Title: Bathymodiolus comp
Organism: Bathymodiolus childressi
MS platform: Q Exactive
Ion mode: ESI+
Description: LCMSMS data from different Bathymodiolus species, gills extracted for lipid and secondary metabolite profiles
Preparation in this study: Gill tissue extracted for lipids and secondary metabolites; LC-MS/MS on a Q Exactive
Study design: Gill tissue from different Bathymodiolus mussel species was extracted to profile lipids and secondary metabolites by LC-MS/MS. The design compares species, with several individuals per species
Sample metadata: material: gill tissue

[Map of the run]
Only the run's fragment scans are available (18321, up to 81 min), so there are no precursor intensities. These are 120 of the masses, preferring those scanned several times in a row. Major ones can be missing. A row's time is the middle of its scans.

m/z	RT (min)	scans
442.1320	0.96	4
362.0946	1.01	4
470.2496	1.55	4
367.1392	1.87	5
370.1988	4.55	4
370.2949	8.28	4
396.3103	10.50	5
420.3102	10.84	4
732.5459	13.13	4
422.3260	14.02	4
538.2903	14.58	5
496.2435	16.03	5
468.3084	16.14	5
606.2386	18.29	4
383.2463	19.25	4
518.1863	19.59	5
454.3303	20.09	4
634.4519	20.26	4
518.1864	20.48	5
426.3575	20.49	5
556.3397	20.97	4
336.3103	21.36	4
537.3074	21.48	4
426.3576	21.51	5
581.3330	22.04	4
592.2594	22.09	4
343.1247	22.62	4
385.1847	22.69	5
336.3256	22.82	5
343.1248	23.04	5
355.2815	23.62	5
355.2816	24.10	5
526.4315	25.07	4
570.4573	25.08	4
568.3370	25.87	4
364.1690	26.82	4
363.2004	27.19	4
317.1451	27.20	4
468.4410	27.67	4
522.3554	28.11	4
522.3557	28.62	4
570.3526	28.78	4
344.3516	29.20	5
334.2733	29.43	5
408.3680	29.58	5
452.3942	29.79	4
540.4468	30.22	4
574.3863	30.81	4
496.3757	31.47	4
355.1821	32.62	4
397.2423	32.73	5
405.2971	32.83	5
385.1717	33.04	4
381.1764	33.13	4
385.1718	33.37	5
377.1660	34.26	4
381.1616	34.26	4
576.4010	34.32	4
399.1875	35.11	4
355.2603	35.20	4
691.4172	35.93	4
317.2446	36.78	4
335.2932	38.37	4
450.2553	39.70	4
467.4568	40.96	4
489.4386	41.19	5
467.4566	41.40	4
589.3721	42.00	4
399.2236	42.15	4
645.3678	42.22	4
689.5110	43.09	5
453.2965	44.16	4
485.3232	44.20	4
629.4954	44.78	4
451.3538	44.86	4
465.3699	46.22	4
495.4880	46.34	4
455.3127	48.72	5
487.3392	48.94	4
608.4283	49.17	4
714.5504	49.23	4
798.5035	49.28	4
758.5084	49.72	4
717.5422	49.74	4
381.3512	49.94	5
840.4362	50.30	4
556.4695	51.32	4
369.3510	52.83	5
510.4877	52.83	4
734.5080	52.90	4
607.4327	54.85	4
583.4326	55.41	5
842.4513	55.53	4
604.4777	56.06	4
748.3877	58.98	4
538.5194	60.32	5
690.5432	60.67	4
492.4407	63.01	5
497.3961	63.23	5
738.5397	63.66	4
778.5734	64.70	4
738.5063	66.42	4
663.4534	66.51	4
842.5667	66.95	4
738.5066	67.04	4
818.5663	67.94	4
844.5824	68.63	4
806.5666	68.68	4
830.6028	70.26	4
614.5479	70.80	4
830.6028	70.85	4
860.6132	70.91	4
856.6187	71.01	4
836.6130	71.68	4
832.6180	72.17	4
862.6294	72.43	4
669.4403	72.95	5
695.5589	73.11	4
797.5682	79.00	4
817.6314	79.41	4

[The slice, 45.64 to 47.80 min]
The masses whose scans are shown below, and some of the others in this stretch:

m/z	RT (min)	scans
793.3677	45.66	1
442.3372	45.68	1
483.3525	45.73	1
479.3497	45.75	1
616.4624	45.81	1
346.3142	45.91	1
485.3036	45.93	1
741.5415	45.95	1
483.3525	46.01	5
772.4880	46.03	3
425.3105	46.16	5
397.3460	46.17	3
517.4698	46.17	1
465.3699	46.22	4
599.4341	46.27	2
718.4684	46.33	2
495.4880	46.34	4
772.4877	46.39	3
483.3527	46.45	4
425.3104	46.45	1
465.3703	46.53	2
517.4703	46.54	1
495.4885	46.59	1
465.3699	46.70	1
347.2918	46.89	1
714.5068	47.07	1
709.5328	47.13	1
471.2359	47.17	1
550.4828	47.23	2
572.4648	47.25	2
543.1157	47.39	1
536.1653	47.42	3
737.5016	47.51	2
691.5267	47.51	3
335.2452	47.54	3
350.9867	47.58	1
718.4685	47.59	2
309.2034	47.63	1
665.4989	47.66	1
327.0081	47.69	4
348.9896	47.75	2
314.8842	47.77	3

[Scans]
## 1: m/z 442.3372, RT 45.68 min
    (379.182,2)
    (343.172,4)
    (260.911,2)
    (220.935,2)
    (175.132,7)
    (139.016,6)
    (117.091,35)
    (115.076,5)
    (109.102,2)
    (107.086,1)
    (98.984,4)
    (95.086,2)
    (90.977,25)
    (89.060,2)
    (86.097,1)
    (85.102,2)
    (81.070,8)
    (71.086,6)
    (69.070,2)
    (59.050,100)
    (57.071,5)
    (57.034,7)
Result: [M+NH4]+ of C21H44O8: PPG (7), CC(O)COC(C)COC(C)COC(C)COC(C)COC(C)COC(C)CO, or an isomer much like it. Class: Organooxygen compounds.
Candidates for C21H44O8 [M+NH4]+, with the chance of each:
  PPG (7), CC(O)COC(C)COC(C)COC(C)COC(C)COC(C)COC(C)CO (0.34)
  CC(O)COCC(C)OCC(C)OCC(C)OCC(C)OCC(C)OCC(C)O (0.06)
  other (0.60)
Assigned peaks:
  57.034: C3H5O+
  57.071: C4H9+
  59.050: C3H7O+
  71.086: C5H11+
  81.070: C6H9+
  115.076: C6H11O2+
  117.091: C6H13O2+
  175.132: C9H19O3+

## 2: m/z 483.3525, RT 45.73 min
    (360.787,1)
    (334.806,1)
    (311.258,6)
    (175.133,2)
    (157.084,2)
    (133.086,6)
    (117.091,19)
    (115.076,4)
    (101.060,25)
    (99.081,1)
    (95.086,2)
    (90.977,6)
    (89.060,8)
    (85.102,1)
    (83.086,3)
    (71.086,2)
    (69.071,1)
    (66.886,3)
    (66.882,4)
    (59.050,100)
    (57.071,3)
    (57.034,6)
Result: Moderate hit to PPG (8), CC(O)COC(C)COC(C)COC(C)COC(C)COC(C)COC(C)COC(C)CO; C24H50O9 as [M+H]+. The formula is firmer than the structure.
Assigned peaks:
  57.034: C3H5O+
  59.050: C3H7O+
  99.081: C6H11O+
  115.076: C6H11O2+
  117.091: C6H13O2+
  175.133: C9H19O3+

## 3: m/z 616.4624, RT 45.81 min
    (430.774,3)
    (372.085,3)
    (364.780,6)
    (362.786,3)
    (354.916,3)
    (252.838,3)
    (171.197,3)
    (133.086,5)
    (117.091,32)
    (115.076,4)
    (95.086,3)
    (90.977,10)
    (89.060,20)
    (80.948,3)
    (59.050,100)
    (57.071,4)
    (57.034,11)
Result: [M+NH4]+ of C30H62O11: PPG (10), CC(O)COC(C)COC(C)COC(C)COC(C)COC(C)COC(C)COC(C)COC(C)COC(C)CO, or an isomer much like it.
Candidates for C30H62O11 [M+NH4]+, with the chance of each:
  PPG (10), CC(O)COC(C)COC(C)COC(C)COC(C)COC(C)COC(C)COC(C)COC(C)COC(C)CO (0.39)
  CC(O)COC(C)COC(C)COC(C)COC(C)COCC(C)OCC(C)OCC(C)OCC(C)OCC(C)O (0.06)
  other (0.55)
Assigned peaks:
  57.034: C3H5O+
  59.050: C3H7O+
  89.060: C4H9O2+
  117.091: C6H13O2+
  133.086: C6H13O3+

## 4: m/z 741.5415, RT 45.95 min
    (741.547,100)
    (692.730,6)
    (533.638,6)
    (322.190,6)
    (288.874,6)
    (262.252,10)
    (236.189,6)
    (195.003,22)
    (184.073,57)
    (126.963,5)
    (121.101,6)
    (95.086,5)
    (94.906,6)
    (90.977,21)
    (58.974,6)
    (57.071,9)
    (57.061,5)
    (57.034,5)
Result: Fragments with one fitting formula: 121.101 C9H13+, 95.086 C7H11+, 57.071 C4H9+, 57.034 C3H5O+.

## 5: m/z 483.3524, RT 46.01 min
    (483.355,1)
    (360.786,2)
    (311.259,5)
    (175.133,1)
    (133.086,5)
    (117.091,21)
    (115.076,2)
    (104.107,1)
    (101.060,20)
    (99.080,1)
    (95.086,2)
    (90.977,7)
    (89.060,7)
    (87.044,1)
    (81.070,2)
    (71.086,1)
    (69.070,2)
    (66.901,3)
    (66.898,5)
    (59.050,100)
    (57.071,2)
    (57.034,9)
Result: Level 3: C24H50O9 | [M+H]+ | PPG (8) or isomer | CC(O)COC(C)COC(C)COC(C)COC(C)COC(C)COC(C)COC(C)CO.
Assigned peaks:
  57.034: C3H5O+
  59.050: C3H7O+
  99.080: C6H11O+
  115.076: C6H11O2+
  117.091: C6H13O2+
  175.133: C9H19O3+
  483.355: C24H51O9+ (precursor)

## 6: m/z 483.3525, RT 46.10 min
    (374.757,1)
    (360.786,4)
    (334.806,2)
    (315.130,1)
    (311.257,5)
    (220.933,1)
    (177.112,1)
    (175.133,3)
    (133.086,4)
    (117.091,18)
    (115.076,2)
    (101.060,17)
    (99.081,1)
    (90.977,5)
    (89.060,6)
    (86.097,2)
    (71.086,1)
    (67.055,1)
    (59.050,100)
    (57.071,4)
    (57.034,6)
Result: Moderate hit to PPG (8), CC(O)COC(C)COC(C)COC(C)COC(C)COC(C)COC(C)COC(C)CO; C24H50O9 as [M+H]+. The formula is firmer than the structure.
Assigned peaks:
  57.034: C3H5O+
  59.050: C3H7O+
  99.081: C6H11O+
  115.076: C6H11O2+
  117.091: C6H13O2+
  175.133: C9H19O3+

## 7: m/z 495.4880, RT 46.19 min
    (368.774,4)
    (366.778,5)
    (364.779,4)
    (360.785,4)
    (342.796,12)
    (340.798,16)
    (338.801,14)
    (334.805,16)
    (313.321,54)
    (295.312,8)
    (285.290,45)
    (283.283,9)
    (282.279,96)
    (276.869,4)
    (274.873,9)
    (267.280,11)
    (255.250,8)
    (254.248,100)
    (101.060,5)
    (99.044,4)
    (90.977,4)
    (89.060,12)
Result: Ion C31H63N2O2+, likely [M+H]+ of C31H62N2O2; structure open.
Candidates for C31H62N2O2 [M+H]+, with the chance of each:
  CCCCCCCCCCCCCC(=O)N(C)CCCN(C)C(=O)CCCCCCCCCCC (in silico) (0.16)
  other (0.84)
Assigned peaks:
  101.060: C5H9O2+
  254.248: C16H32NO+
  267.280: C17H35N2+
  282.279: C18H36NO+
  285.290: C17H37N2O+
  295.312: C19H39N2+

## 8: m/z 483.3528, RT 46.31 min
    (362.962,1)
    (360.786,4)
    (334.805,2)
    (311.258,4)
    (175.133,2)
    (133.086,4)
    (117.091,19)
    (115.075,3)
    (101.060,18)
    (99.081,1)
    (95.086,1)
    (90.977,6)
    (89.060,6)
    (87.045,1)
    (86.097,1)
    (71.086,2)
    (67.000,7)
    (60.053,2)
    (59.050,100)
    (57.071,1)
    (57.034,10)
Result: [M+H]+ of C24H50O9. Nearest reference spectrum PPG (8), CC(O)COC(C)COC(C)COC(C)COC(C)COC(C)COC(C)COC(C)CO; the fit is partial, so an isomer is as likely.
Assigned peaks:
  57.034: C3H5O+
  59.050: C3H7O+
  99.081: C6H11O+
  115.075: C6H11O2+
  117.091: C6H13O2+
  175.133: C9H19O3+

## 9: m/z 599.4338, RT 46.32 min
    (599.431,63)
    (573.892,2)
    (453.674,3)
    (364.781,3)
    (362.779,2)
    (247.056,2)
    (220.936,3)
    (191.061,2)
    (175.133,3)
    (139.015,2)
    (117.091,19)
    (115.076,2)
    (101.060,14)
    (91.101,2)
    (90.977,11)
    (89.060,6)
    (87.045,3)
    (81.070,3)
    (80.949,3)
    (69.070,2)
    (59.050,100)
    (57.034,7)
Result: Tentative: PPG (10) (C30H62O11, [M+H]+), CC(O)COC(C)COC(C)COC(C)COC(C)COC(C)COC(C)COC(C)COC(C)COC(C)CO, or a close isomer.
Assigned peaks:
  57.034: C3H5O+
  59.050: C3H7O+
  115.076: C6H11O2+
  117.091: C6H13O2+
  175.133: C9H19O3+

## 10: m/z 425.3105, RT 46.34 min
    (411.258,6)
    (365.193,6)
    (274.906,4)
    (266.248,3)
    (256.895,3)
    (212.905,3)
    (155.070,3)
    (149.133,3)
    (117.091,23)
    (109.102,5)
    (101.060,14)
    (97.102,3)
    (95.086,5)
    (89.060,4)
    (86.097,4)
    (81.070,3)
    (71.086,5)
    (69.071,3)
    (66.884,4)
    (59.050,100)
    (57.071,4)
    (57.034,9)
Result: [M+H]+ of C21H44O8: PPG (7), CC(O)COC(C)COC(C)COC(C)COC(C)COC(C)COC(C)CO, or an isomer much like it. Class: Organooxygen compounds.
Candidates for C21H44O8 [M+H]+, with the chance of each:
  PPG (7), CC(O)COC(C)COC(C)COC(C)COC(C)COC(C)COC(C)CO (0.47)
  other (0.53)
Assigned peaks:
  57.034: C3H5O+
  57.071: C4H9+
  59.050: C3H7O+
  71.086: C5H11+
  95.086: C7H11+
  101.060: C5H9O2+
  109.102: C8H13+
  117.091: C6H13O2+

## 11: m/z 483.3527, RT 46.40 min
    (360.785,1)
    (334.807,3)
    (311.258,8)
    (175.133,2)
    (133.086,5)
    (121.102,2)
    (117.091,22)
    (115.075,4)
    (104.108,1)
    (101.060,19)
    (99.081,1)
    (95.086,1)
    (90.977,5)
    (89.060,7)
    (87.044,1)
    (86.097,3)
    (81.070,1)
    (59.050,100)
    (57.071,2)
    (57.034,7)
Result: Tentative: PPG (8) (C24H50O9, [M+H]+), CC(O)COC(C)COC(C)COC(C)COC(C)COC(C)COC(C)COC(C)CO, or a close isomer.
Assigned peaks:
  57.034: C3H5O+
  59.050: C3H7O+
  99.081: C6H11O+
  115.075: C6H11O2+
  117.091: C6H13O2+
  175.133: C9H19O3+

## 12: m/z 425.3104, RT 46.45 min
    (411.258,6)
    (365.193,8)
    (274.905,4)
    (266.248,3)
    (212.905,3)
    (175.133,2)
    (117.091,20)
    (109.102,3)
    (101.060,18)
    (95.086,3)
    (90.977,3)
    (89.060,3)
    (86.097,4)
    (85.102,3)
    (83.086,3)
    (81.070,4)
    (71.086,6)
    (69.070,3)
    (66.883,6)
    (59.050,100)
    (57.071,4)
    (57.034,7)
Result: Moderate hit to PPG (7), CC(O)COC(C)COC(C)COC(C)COC(C)COC(C)COC(C)CO; C21H44O8 as [M+H]+. The formula is firmer than the structure.
Assigned peaks:
  57.034: C3H5O+
  59.050: C3H7O+
  89.060: C4H9O2+
  117.091: C6H13O2+
  175.133: C9H19O3+

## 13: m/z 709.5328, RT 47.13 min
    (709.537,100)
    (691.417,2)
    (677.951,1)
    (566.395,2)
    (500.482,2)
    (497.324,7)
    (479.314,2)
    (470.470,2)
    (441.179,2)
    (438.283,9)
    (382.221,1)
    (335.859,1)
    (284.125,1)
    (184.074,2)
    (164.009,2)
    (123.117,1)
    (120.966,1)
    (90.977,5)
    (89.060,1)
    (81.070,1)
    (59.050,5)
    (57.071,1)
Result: Fragments with one fitting formula: 123.117 C9H15+, 89.060 C4H9O2+, 81.070 C6H9+, 59.050 C3H7O+.

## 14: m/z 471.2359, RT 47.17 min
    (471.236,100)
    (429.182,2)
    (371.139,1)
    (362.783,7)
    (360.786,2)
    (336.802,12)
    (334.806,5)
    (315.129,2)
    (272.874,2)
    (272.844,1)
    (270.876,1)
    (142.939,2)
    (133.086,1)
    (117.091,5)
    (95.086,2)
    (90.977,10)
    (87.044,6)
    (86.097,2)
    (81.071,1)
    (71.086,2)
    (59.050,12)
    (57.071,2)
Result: Fragments with one fitting formula: 133.086 C6H13O3+, 95.086 C7H11+, 87.044 C4H7O2+, 86.097 C5H12N+, 81.071 C6H9+, 71.086 C5H11+.

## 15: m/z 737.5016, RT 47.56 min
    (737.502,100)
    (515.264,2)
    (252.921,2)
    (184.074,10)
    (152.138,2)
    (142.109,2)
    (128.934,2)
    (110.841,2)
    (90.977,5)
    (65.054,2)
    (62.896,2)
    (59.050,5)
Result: Fragments with one fitting formula: 142.109 C5H12N5+, 59.050 C3H7O+.

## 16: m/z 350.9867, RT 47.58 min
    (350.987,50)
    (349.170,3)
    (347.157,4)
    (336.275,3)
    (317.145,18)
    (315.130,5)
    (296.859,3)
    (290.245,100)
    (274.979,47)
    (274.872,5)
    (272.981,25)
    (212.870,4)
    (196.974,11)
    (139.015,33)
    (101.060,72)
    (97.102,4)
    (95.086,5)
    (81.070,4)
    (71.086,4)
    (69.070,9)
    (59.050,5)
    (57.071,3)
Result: Best ion formula, uncertain: C9H18Cl3NaO4P+. The selected precursor is its M+2 isotope peak.

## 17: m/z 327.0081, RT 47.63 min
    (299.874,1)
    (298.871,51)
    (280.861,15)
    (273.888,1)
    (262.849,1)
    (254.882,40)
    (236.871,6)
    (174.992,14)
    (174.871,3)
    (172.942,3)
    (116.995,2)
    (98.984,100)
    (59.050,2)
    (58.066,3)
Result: Best ion formula, uncertain: C9H19Cl3O4P+.
Candidates for C9H18Cl3O4P [M+H]+, with the chance of each:
  Tris(1-chloro-2-propyl)phosphate, CC(CCl)OP(=O)(OC(C)CCl)OC(C)CCl (0.22)
  other (0.78)

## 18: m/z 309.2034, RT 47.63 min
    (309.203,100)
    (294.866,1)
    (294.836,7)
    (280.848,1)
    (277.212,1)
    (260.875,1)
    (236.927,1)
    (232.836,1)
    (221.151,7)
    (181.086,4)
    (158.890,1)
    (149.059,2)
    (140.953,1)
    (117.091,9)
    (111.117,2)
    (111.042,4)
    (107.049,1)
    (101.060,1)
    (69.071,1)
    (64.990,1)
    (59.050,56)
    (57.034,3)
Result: Tentatively 2,2,4-Trimethyl-1,3-pentadienol diisobutyrate, CC(C)C(=O)OCC(C)(C)C(OC(=O)C(C)C)C(C)C or a related isomer (C16H30O4, [M+Na]+).
Candidates for C16H30O4 [M+Na]+, with the chance of each:
  2,2,4-Trimethyl-1,3-pentadienol diisobutyrate, CC(C)C(=O)OCC(C)(C)C(OC(=O)C(C)C)C(C)C (0.30)
  other (0.70)
Assigned peaks:
  57.034: C3H5O+
  59.050: C3H7O+
  111.042: C4H8NaO2+
  111.117: C8H15+
  117.091: C6H13O2+
  221.151: C12H22NaO2+ (C4H8O2 lost)
  309.203: C16H30NaO4+ (precursor)

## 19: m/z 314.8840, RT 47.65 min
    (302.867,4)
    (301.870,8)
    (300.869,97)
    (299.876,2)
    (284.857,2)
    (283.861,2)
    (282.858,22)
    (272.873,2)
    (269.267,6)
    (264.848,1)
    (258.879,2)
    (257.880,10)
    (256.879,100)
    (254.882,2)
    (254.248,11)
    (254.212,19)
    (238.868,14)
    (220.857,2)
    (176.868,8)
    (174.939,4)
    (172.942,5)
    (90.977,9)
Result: Reads as inorganic or metal-containing ion.

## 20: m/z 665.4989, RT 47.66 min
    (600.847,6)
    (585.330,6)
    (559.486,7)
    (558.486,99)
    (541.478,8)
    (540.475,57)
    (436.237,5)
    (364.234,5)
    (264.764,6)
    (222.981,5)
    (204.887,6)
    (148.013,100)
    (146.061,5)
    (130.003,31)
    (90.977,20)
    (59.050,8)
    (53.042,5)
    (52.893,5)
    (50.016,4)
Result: Ion C36H71N2NaO5P+, likely [M+Na]+ of C36H71N2O5P; structure open. This ion alone may not settle the call.
Assigned peaks:
  59.050: C3H7O+
  146.061: C9H8NO+
  148.013: C2H8NNaO3P+
  540.475: C34H63NNaO2+

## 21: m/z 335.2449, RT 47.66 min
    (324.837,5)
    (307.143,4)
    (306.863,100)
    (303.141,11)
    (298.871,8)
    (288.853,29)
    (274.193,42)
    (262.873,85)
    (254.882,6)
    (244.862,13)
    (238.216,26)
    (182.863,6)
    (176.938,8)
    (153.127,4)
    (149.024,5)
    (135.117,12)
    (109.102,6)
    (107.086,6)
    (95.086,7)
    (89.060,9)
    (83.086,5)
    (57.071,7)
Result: Fragments with one fitting formula: 135.117 C10H15+, 109.102 C8H13+, 107.086 C8H11+, 95.086 C7H11+, 89.060 C4H9O2+, 83.086 C6H11+.

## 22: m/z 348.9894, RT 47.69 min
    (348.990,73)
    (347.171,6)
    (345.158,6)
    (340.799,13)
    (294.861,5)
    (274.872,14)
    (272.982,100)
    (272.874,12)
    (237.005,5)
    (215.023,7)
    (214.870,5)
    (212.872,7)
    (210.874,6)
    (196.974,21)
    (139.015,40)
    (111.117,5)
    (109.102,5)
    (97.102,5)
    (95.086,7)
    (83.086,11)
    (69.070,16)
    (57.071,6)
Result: [M+Na]+ of C9H18Cl3O4P; probably Tris(1-chloro-2-propyl)phosphate, CC(CCl)OP(=O)(OC(C)CCl)OC(C)CCl or a near isomer. Class: Organic phosphoric acids and derivatives.
Candidates for C9H18Cl3O4P [M+Na]+, with the chance of each:
  Tris(1-chloro-2-propyl)phosphate, CC(CCl)OP(=O)(OC(C)CCl)OC(C)CCl (0.29)
  Tris(3-chloropropyl) phosphate, O=P(OCCCCl)(OCCCCl)OCCCCl (0.05)
  bis(1-chloropropan-2-yl) 2-chloropropyl phosphate, CC(Cl)COP(=O)(OC(C)CCl)OC(C)CCl (0.04)
  Tris(2-chloropropyl) phosphate, CC(Cl)COP(=O)(OCC(C)Cl)OCC(C)Cl (0.03)
  other (0.59)
Assigned peaks:
  57.071: C4H9+
  69.070: C5H9+
  83.086: C6H11+
  95.086: C7H11+
  97.102: C7H13+
  109.102: C8H13+
  111.117: C8H15+
  215.023: C6H13ClO4P+
  272.982: C6H13Cl2NaO4P+ (C3H5Cl lost)
  348.990: C9H18Cl3NaO4P+ (precursor)

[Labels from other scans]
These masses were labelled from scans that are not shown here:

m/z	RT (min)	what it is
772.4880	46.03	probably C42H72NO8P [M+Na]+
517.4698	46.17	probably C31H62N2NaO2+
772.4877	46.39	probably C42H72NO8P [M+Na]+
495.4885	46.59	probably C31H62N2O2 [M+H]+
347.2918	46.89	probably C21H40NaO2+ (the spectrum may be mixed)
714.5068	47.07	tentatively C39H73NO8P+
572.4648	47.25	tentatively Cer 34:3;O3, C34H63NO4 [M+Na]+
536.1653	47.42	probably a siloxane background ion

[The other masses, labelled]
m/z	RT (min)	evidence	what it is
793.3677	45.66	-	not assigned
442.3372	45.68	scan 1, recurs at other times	PPG (7) or an isomer, C21H44O8 [M+NH4]+, usually a lab contaminant (perhaps background, or a peak's tail)
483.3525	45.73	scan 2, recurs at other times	tentatively PPG (8) or an isomer, C24H50O9 [M+H]+, usually a lab contaminant (perhaps background, or a peak's tail)
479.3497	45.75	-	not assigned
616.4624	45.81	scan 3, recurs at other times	PPG (10) or an isomer, C30H62O11 [M+NH4]+, usually a lab contaminant (perhaps background, or a peak's tail)
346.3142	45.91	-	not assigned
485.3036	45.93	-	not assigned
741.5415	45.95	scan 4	not assigned
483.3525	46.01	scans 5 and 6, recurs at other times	tentatively PPG (8) or an isomer, C24H50O9 [M+H]+, usually a lab contaminant (perhaps background, or a peak's tail)
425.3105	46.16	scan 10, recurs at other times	PPG (7) or an isomer, C21H44O8 [M+H]+, usually a lab contaminant (perhaps background, or a peak's tail)
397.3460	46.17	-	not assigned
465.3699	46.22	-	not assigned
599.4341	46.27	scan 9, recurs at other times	tentatively PPG (10) or an isomer, C30H62O11 [M+H]+, usually a lab contaminant (perhaps background, or a peak's tail)
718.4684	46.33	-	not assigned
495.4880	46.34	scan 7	probably C31H62N2O2 [M+H]+
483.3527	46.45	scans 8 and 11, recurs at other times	tentatively PPG (8) or an isomer, C24H50O9 [M+H]+, usually a lab contaminant (perhaps background, or a peak's tail)
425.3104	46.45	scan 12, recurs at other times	tentatively PPG (7) or an isomer, C21H44O8 [M+H]+, usually a lab contaminant (perhaps background, or a peak's tail)
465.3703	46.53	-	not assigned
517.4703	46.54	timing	probably [M+Na]+ of the molecule that gives 495.4885 (C31H62N2O2)
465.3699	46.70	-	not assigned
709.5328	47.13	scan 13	not assigned
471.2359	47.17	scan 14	not assigned
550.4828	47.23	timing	probably [M+H]+ of the molecule that gives 572.4648 (tentatively Cer 34:3;O3)
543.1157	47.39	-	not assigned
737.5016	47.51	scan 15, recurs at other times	not assigned (perhaps background, or a peak's tail)
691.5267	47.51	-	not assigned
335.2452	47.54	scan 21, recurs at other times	not assigned (perhaps background, or a peak's tail)
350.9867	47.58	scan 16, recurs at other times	perhaps an isotope peak of C9H18Cl3NaO4P+ (perhaps background, or a peak's tail)
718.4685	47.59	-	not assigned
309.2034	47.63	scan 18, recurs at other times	tentatively 2,2,4-Trimethyl-1,3-pentadienol diisobutyrate or an isomer, C16H30O4 [M+Na]+, usually a lab contaminant (perhaps background, or a peak's tail)
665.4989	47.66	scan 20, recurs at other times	probably C36H71N2O5P [M+Na]+ (perhaps background, or a peak's tail)
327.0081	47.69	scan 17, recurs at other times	tentatively C9H19Cl3O4P+ (perhaps background, or a peak's tail)
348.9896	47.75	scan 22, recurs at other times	likely Tris(1-chloro-2-propyl)phosphate or an isomer, C9H18Cl3O4P [M+Na]+, usually a lab contaminant (perhaps background, or a peak's tail)
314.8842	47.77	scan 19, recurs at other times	probably an inorganic or metal-containing ion (perhaps background, or a peak's tail)

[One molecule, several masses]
- At 46.59 min, 2 masses probably come from one molecule, C31H62N2O2: 495.4885 [M+H]+ and 517.4703 [M+Na]+.
- At 47.25 min, 2 masses probably come from one molecule, tentatively Cer 34:3;O3 (C34H63NO4): 572.4648 [M+Na]+ and 550.4828 [M+H]+.